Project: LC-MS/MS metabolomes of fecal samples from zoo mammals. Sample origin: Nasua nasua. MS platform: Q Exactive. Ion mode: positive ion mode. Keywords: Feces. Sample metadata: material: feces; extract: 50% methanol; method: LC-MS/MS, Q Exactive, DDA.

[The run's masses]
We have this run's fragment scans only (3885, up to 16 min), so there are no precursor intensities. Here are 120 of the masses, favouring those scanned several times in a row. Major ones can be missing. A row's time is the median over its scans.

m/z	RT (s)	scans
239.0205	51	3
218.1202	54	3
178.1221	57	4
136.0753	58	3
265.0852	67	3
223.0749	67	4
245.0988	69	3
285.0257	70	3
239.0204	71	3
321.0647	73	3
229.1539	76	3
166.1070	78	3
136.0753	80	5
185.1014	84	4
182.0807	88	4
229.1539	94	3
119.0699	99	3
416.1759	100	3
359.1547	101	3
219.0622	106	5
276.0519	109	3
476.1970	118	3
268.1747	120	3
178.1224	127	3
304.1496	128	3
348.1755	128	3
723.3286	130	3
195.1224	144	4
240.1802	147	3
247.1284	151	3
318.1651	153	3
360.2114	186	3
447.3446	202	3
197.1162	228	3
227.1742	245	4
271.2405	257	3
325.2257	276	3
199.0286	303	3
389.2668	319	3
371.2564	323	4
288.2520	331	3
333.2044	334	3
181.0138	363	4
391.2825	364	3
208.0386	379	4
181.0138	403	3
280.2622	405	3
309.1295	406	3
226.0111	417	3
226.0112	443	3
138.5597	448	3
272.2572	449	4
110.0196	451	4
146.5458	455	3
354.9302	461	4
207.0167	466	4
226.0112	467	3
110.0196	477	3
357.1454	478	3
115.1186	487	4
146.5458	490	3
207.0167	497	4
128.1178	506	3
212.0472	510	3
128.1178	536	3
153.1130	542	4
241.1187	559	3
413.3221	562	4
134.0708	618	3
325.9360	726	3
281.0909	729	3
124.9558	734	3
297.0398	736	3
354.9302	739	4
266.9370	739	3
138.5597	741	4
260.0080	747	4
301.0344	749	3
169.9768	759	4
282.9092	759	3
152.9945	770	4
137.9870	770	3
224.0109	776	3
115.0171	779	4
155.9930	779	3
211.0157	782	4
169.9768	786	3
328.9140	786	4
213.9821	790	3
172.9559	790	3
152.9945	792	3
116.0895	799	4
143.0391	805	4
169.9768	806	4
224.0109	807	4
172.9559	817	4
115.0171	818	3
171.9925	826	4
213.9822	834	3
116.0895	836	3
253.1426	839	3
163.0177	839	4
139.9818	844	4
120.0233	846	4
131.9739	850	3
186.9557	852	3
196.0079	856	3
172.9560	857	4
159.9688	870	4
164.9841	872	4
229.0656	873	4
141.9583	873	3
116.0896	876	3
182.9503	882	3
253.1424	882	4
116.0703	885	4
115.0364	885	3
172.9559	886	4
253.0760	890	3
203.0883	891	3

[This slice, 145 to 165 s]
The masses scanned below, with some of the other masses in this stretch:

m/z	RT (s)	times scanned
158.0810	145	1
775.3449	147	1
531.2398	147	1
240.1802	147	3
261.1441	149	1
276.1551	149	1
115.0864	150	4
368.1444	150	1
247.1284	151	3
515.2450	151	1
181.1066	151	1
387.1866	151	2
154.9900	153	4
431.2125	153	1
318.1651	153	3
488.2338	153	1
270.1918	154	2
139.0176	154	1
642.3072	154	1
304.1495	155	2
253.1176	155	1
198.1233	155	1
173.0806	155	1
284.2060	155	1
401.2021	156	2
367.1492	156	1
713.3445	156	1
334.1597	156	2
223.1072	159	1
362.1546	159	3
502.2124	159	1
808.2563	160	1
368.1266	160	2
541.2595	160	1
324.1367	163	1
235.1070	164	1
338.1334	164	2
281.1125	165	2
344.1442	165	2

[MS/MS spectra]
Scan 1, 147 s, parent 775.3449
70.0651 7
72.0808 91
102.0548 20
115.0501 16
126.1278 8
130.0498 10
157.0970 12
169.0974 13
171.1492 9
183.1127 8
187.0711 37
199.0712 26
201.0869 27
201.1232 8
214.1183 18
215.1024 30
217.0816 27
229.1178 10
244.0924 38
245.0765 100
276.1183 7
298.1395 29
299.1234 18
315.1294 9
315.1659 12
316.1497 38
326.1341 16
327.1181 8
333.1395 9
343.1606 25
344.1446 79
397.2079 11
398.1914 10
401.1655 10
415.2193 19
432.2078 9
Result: Best ion formula, uncertain: C40H51N6O8S+. Estimated probability 0.52.
Fragment ions:
m/z 397.2079 C18H29N4O6+
m/z 343.1606 C14H23N4O6+
m/z 327.1181 C14H19N2O7+
m/z 326.1341 C14H20N3O6+
m/z 316.1497 C13H22N3O6+
m/z 315.1659 C13H23N4O5+
m/z 315.1294 C12H19N4O6+
m/z 299.1234 C13H19N2O6+
m/z 298.1395 C13H20N3O5+
m/z 276.1183 C10H18N3O6+
m/z 245.0765 C9H13N2O6+
m/z 244.0924 C9H14N3O5+
m/z 229.1178 C10H17N2O4+
m/z 217.0816 C8H13N2O5+
m/z 215.1024 C9H15N2O4+
m/z 214.1183 C9H16N3O3+
m/z 201.1232 C9H17N2O3+
m/z 201.0869 C8H13N2O4+
m/z 199.0712 C8H11N2O4+
m/z 187.0711 C7H11N2O4+
m/z 183.1127 C9H15N2O2+
m/z 171.1492 C9H19N2O+
m/z 169.0974 C8H13N2O2+
m/z 157.0970 C7H13N2O2+
m/z 130.0498 C5H8NO3+
m/z 126.1278 C8H16N+
m/z 115.0501 C4H7N2O2+
m/z 102.0548 C4H8NO2+
m/z 72.0808 C4H10N+
m/z 70.0651 C4H8N+

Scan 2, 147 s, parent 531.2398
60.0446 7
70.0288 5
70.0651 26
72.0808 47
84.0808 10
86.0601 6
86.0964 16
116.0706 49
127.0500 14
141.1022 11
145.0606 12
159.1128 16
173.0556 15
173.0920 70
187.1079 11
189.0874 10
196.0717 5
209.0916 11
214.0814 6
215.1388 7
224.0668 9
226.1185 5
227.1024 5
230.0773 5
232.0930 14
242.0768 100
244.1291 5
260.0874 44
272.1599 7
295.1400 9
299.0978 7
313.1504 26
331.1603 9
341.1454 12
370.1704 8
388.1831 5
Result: Best ion formula, uncertain: C21H35N6O10+. The call may need more than this one scan. Estimated probability 0.63.
Fragment ions:
m/z 388.1831 C15H26N5O7+
m/z 295.1400 C13H19N4O4+
m/z 272.1599 C12H22N3O4+
m/z 260.0874 C9H14N3O6+
m/z 244.1291 C10H18N3O4+
m/z 242.0768 C9H12N3O5+
m/z 232.0930 C8H14N3O5+
m/z 230.0773 C8H12N3O5+
m/z 227.1024 C10H15N2O4+
m/z 226.1185 C10H16N3O3+
m/z 224.0668 C9H10N3O4+
m/z 215.1388 C10H19N2O3+
m/z 214.0814 C8H12N3O4+
m/z 209.0916 C10H13N2O3+
m/z 196.0717 C8H10N3O3+
m/z 187.1079 C8H15N2O3+
m/z 173.0920 C7H13N2O3+
m/z 173.0556 C6H9N2O4+
m/z 159.1128 C7H15N2O2+
m/z 145.0606 C5H9N2O3+
m/z 141.1022 C7H13N2O+
m/z 127.0500 C5H7N2O2+
m/z 116.0706 C5H10NO2+
m/z 86.0964 C5H12N+
m/z 86.0601 C4H8NO+
m/z 84.0808 C5H10N+
m/z 72.0808 C4H10N+
m/z 70.0651 C4H8N+
m/z 70.0288 C3H4NO+
m/z 60.0446 C2H6NO+

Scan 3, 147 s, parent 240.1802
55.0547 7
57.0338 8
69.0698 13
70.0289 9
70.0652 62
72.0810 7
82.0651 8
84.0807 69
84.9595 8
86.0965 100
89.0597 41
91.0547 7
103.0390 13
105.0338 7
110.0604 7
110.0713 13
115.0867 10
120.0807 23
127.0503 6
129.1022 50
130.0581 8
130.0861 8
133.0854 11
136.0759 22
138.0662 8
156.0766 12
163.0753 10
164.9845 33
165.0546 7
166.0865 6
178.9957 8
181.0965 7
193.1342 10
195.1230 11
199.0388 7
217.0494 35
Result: Best ion formula, uncertain: C10H26NO5+. A better scan would help confirm this. Estimated probability 0.83.
Fragment ions:
m/z 195.1230 C8H19O5+
m/z 103.0390 C4H7O3+
m/z 91.0547 C7H7+
m/z 89.0597 C4H9O2+
m/z 69.0698 C5H9+
m/z 57.0338 C3H5O+
m/z 55.0547 C4H7+

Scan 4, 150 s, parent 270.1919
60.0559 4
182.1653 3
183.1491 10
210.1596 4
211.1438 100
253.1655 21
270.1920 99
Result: [M+H]+ of C12H23N5O2; a weak lead is cyclo(L-Leu-Arg), CC(C)CC1NC(=O)C(CCCNC(=N)N)NC1=O or something close to it. Estimated probability 0.51. Class: Carboxylic acids and derivatives.
Candidates for C12H23N5O2 [M+H]+, with the chance of each:
cyclo(L-Leu-Arg), CC(C)CC1NC(=O)C(CCCNC(=N)N)NC1=O 36%
CCC(C)C1NC(=O)C(CCCNC(=N)N)NC1=O (in silico) 8%
other 56%
Fragment ions:
m/z 270.1920 C12H24N5O2+ precursor
m/z 253.1655 C12H21N4O2+
m/z 211.1438 C11H19N2O2+
m/z 183.1491 C10H19N2O+

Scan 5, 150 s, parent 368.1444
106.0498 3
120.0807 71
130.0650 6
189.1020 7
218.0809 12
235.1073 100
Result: [M+H]+ of C16H21N3O7; a weak lead is Asp-Phe-Ser, NC(CC(=O)O)C(=O)NC(Cc1ccccc1)C(=O)NC(CO)C(=O)O or something close to it. Estimated probability 0.52.
Candidates for C16H21N3O7 [M+H]+, with the chance of each:
Asp-Phe-Ser, NC(CC(=O)O)C(=O)NC(Cc1ccccc1)C(=O)NC(CO)C(=O)O 24%
NC(CC(=O)NC(Cc1ccccc1)C(=O)NC(CO)C(=O)O)C(=O)O (in silico) 5%
other 71%
Fragment ions:
m/z 235.1073 C12H15N2O3+
m/z 218.0809 C12H12NO3+
m/z 189.1020 C11H13N2O+
m/z 130.0650 C9H8N+
m/z 120.0807 C8H10N+

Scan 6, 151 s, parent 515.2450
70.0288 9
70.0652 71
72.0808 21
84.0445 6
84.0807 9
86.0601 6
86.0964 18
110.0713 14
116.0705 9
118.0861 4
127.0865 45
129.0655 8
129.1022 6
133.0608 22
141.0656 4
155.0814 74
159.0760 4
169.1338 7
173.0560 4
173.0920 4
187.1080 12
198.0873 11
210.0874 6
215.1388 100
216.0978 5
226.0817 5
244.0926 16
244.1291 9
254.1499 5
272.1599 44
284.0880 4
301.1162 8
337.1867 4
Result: By mass alone: 169.1338 C9H17N2O+, 155.0814 C7H11N2O2+, 129.1022 C6H13N2O+, 129.0655 C5H9N2O2+, 127.0865 C6H11N2O+, 116.0705 C5H10NO2+, 110.0713 C5H8N3+, 86.0964 C5H12N+, 86.0601 C4H8NO+, 84.0807 C5H10N+, 84.0445 C4H6NO+, 72.0808 C4H10N+, 70.0652 C4H8N+, 70.0288 C3H4NO+. Formula: undetermined. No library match.

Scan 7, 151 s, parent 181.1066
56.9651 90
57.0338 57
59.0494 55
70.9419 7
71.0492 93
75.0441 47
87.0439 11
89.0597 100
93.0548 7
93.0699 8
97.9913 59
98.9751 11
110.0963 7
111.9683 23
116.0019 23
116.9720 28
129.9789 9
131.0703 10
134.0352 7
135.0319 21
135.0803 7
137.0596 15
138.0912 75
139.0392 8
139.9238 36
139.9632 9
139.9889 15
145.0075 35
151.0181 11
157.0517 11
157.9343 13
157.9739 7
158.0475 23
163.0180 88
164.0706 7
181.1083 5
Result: Likely formula C7H16O5 ([M+H]+, ion C7H17O5+). Much of the strong signal is not assigned to this ion.

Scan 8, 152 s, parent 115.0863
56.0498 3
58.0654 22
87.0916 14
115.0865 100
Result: Tentatively 1,3-Dimethyl-2-imidazolidinone, CN1CCN(C)C1=O (C5H10N2O, [M+H]+). Estimated probability 0.68.
Candidates for C5H10N2O [M+H]+, with the chance of each:
1,3-Dimethyl-2-imidazolidinone, CN1CCN(C)C1=O 68%
1-methylpiperazin-2-one, CN1CCNCC1=O 7%
other 25%
Fragment ions:
m/z 115.0865 C5H11N2O+ precursor
m/z 87.0916 C4H11N2+
m/z 58.0654 C3H8N+
m/z 56.0498 C3H6N+

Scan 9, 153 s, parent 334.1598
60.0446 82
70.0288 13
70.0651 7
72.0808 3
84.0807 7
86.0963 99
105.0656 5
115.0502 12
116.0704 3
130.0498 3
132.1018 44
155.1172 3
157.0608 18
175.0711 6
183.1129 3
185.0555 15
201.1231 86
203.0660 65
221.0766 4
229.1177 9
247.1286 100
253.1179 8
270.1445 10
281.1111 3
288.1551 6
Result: [M+H]+ of C13H23N3O7; a weak lead is Ser-Asp-Ile, CCC(C)C(NC(=O)C(CC(=O)O)NC(=O)C(N)CO)C(=O)O or something close to it. Estimated probability 0.51. Class: Polypeptides.
Candidates for C13H23N3O7 [M+H]+, with the chance of each:
Ser-Asp-Ile, CCC(C)C(NC(=O)C(CC(=O)O)NC(=O)C(N)CO)C(=O)O 6%
Ser-Asp-Leu, CC(C)CC(NC(=O)C(CC(=O)O)NC(=O)C(N)CO)C(=O)O 5%
other 89%
Fragment ions:
m/z 288.1551 C12H22N3O5+
m/z 270.1445 C12H20N3O4+
m/z 253.1179 C12H17N2O4+
m/z 247.1286 C10H19N2O5+
m/z 229.1177 C10H17N2O4+
m/z 203.0660 C7H11N2O5+
m/z 201.1231 C9H17N2O3+
m/z 185.0555 C7H9N2O4+
m/z 175.0711 C6H11N2O4+
m/z 157.0608 C6H9N2O3+
m/z 132.1018 C6H14NO2+
m/z 115.0502 C4H7N2O2+
m/z 105.0656 C3H9N2O2+
m/z 86.0963 C5H12N+
m/z 84.0807 C5H10N+
m/z 70.0651 C4H8N+
m/z 70.0288 C3H4NO+
m/z 60.0446 C2H6NO+

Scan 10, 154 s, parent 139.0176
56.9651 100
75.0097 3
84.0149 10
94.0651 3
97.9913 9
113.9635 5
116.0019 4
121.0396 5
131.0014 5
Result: Reads as calcium adduct ion (CaC4H7N2O+). Estimated probability 0.92.

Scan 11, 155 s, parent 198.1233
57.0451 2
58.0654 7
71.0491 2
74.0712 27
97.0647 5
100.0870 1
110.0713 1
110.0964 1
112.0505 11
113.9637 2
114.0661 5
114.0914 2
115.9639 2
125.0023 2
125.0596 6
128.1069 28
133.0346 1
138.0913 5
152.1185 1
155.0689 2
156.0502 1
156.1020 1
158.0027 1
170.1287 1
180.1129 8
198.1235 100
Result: Best ion formula, uncertain: C9H16N3O2+. Estimated probability 0.69.
Fragment ions:
m/z 198.1235 C9H16N3O2+ precursor
m/z 180.1129 C9H14N3O+
m/z 170.1287 C8H16N3O+
m/z 152.1185 C8H14N3+
m/z 138.0913 C8H12NO+
m/z 128.1069 C7H14NO+
m/z 125.0596 C7H9O2+
m/z 114.0914 C6H12NO+
m/z 114.0661 C4H8N3O+
m/z 112.0505 C4H6N3O+
m/z 110.0964 C7H12N+
m/z 110.0713 C5H8N3+
m/z 100.0870 C4H10N3+
m/z 97.0647 C6H9O+
m/z 71.0491 C4H7O+
m/z 58.0654 C3H8N+
m/z 57.0451 C2H5N2+

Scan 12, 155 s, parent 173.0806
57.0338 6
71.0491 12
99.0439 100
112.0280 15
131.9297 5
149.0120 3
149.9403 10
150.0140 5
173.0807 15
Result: By mass alone: 99.0439 C5H7O2+, 71.0491 C4H7O+, 57.0338 C3H5O+. Formula candidates: C8H13O4+ 0.25. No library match.

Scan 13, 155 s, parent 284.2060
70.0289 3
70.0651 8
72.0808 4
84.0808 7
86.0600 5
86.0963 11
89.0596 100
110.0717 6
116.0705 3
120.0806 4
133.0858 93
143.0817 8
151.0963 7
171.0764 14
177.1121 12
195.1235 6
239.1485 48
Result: Tentatively 3,6,9,12,15-Pentaoxaheptadecan-1-ol, CCOCCOCCOCCOCCOCCO (C12H26O6, [M+NH4]+). Estimated probability 0.52. Class: Organooxygen compounds.
Candidates for C12H26O6 [M+NH4]+, with the chance of each:
3,6,9,12,15-Pentaoxaheptadecan-1-ol, CCOCCOCCOCCOCCOCCO 52%
other 48%
Fragment ions:
m/z 239.1485 C10H23O6+
m/z 195.1235 C8H19O5+
m/z 151.0963 C6H15O4+
m/z 133.0858 C6H13O3+
m/z 89.0596 C4H9O2+

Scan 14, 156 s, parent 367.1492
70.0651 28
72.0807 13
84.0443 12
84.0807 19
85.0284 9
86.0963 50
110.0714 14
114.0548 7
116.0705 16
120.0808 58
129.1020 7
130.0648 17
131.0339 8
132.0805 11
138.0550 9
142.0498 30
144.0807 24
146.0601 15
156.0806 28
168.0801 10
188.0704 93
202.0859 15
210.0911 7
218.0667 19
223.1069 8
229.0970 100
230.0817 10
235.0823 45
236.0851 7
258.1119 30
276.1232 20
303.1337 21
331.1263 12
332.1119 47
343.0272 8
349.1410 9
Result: [M+H]+ of C17H22N2O7; a weak lead is 1-beta-D-Glucopyranosyl-L-tryptophan, NC(Cc1cn(C2OC(CO)C(O)C(O)C2O)c2ccccc12)C(=O)O or something close to it. Estimated probability 0.55.
Candidates for C17H22N2O7 [M+H]+, with the chance of each:
1-beta-D-Glucopyranosyl-L-tryptophan, NC(Cc1cn(C2OC(CO)C(O)C(O)C2O)c2ccccc12)C(=O)O 33%
Tryptophan 2-C-mannoside, NC(Cc1c(C2OC(CO)C(O)C(O)C2O)[nH]c2ccccc12)C(=O)O 5%
other 62%
Fragment ions:
m/z 332.1119 C17H18NO6+
m/z 303.1337 C16H19N2O4+
m/z 276.1232 C15H18NO4+
m/z 258.1119 C15H16NO3+
m/z 230.0817 C13H12NO3+
m/z 229.0970 C13H13N2O2+
m/z 223.1069 C11H15N2O3+
m/z 218.0667 C8H12NO6+
m/z 210.0911 C14H12NO+
m/z 202.0859 C12H12NO2+
m/z 188.0704 C11H10NO2+
m/z 168.0801 C12H10N+
m/z 156.0806 C11H10N+
m/z 146.0601 C9H8NO+
m/z 144.0807 C10H10N+
m/z 142.0498 C6H8NO3+
m/z 138.0550 C7H8NO2+
m/z 132.0805 C9H10N+
m/z 131.0339 C5H7O4+
m/z 130.0648 C9H8N+
m/z 129.1020 C6H13N2O+
m/z 120.0808 C8H10N+
m/z 116.0705 C5H10NO2+
m/z 114.0548 C5H8NO2+
m/z 86.0963 C5H12N+
m/z 85.0284 C4H5O2+
m/z 84.0807 C5H10N+
m/z 84.0443 C4H6NO+
m/z 72.0807 C4H10N+
m/z 70.0651 C4H8N+

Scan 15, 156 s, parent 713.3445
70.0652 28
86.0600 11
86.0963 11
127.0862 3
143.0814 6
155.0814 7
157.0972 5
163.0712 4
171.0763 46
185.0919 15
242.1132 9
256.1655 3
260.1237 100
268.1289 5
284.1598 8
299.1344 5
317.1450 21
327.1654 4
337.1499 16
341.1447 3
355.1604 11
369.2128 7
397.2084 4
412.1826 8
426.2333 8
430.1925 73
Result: Best ion formula, uncertain: C30H49N8O12+. Estimated probability 0.77.
Fragment ions:
m/z 284.1598 C13H22N3O4+
m/z 268.1289 C12H18N3O4+
m/z 260.1237 C10H18N3O5+
m/z 242.1132 C10H16N3O4+
m/z 185.0919 C8H13N2O3+
m/z 171.0763 C7H11N2O3+
m/z 157.0972 C7H13N2O2+
m/z 155.0814 C7H11N2O2+
m/z 143.0814 C6H11N2O2+
m/z 86.0963 C5H12N+
m/z 86.0600 C4H8NO+
m/z 70.0652 C4H8N+

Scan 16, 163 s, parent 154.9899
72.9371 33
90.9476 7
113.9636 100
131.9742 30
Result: Reads as inorganic or metal-containing ion. Estimated probability 0.80.

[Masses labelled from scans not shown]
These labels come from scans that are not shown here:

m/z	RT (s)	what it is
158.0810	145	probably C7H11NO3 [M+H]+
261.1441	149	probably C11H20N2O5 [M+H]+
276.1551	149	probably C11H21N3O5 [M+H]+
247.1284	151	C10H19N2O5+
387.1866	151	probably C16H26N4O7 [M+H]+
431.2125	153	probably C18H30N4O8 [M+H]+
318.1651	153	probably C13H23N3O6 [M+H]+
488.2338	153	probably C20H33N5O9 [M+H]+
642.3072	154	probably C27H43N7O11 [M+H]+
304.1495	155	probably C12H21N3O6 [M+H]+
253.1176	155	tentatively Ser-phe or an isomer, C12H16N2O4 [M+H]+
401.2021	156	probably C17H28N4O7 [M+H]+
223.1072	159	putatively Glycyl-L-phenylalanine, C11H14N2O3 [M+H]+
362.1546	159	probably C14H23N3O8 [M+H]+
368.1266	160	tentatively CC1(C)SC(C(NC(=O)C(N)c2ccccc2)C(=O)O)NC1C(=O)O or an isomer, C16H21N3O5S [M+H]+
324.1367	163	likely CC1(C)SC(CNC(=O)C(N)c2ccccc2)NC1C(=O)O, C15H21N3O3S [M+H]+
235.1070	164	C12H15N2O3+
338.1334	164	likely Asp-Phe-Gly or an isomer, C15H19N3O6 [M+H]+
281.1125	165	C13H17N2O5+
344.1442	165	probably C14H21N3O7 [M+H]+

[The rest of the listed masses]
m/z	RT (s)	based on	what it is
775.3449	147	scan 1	tentatively C40H51N6O8S+
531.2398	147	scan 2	tentatively C21H35N6O10+
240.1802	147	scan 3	tentatively C10H26NO5+, in a PEG-type series, so probably a contaminant
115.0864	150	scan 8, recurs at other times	tentatively 1,3-Dimethyl-2-imidazolidinone, C5H10N2O [M+H]+ (perhaps background, or a peak's tail)
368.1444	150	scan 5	tentatively Asp-Phe-Ser or an isomer, C16H21N3O7 [M+H]+
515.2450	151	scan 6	not assigned
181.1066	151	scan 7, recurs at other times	probably C7H16O5 [M+H]+ (the spectrum may be mixed) (perhaps background, or a peak's tail)
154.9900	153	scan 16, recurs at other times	probably an inorganic or metal-containing ion (perhaps background, or a peak's tail)
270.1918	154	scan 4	tentatively cyclo(L-Leu-Arg) or an isomer, C12H23N5O2 [M+H]+
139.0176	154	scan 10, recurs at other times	probably a calcium adduct ion (perhaps background, or a peak's tail)
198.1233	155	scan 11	tentatively C9H16N3O2+
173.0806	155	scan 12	not assigned
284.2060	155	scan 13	tentatively 3,6,9,12,15-Pentaoxaheptadecan-1-ol, C12H26O6 [M+NH4]+, usually a lab contaminant
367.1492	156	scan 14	tentatively 1-beta-D-Glucopyranosyl-L-tryptophan or an isomer, C17H22N2O7 [M+H]+
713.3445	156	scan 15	tentatively C30H49N8O12+
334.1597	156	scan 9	tentatively Ser-Asp-Ile or an isomer, C13H23N3O7 [M+H]+
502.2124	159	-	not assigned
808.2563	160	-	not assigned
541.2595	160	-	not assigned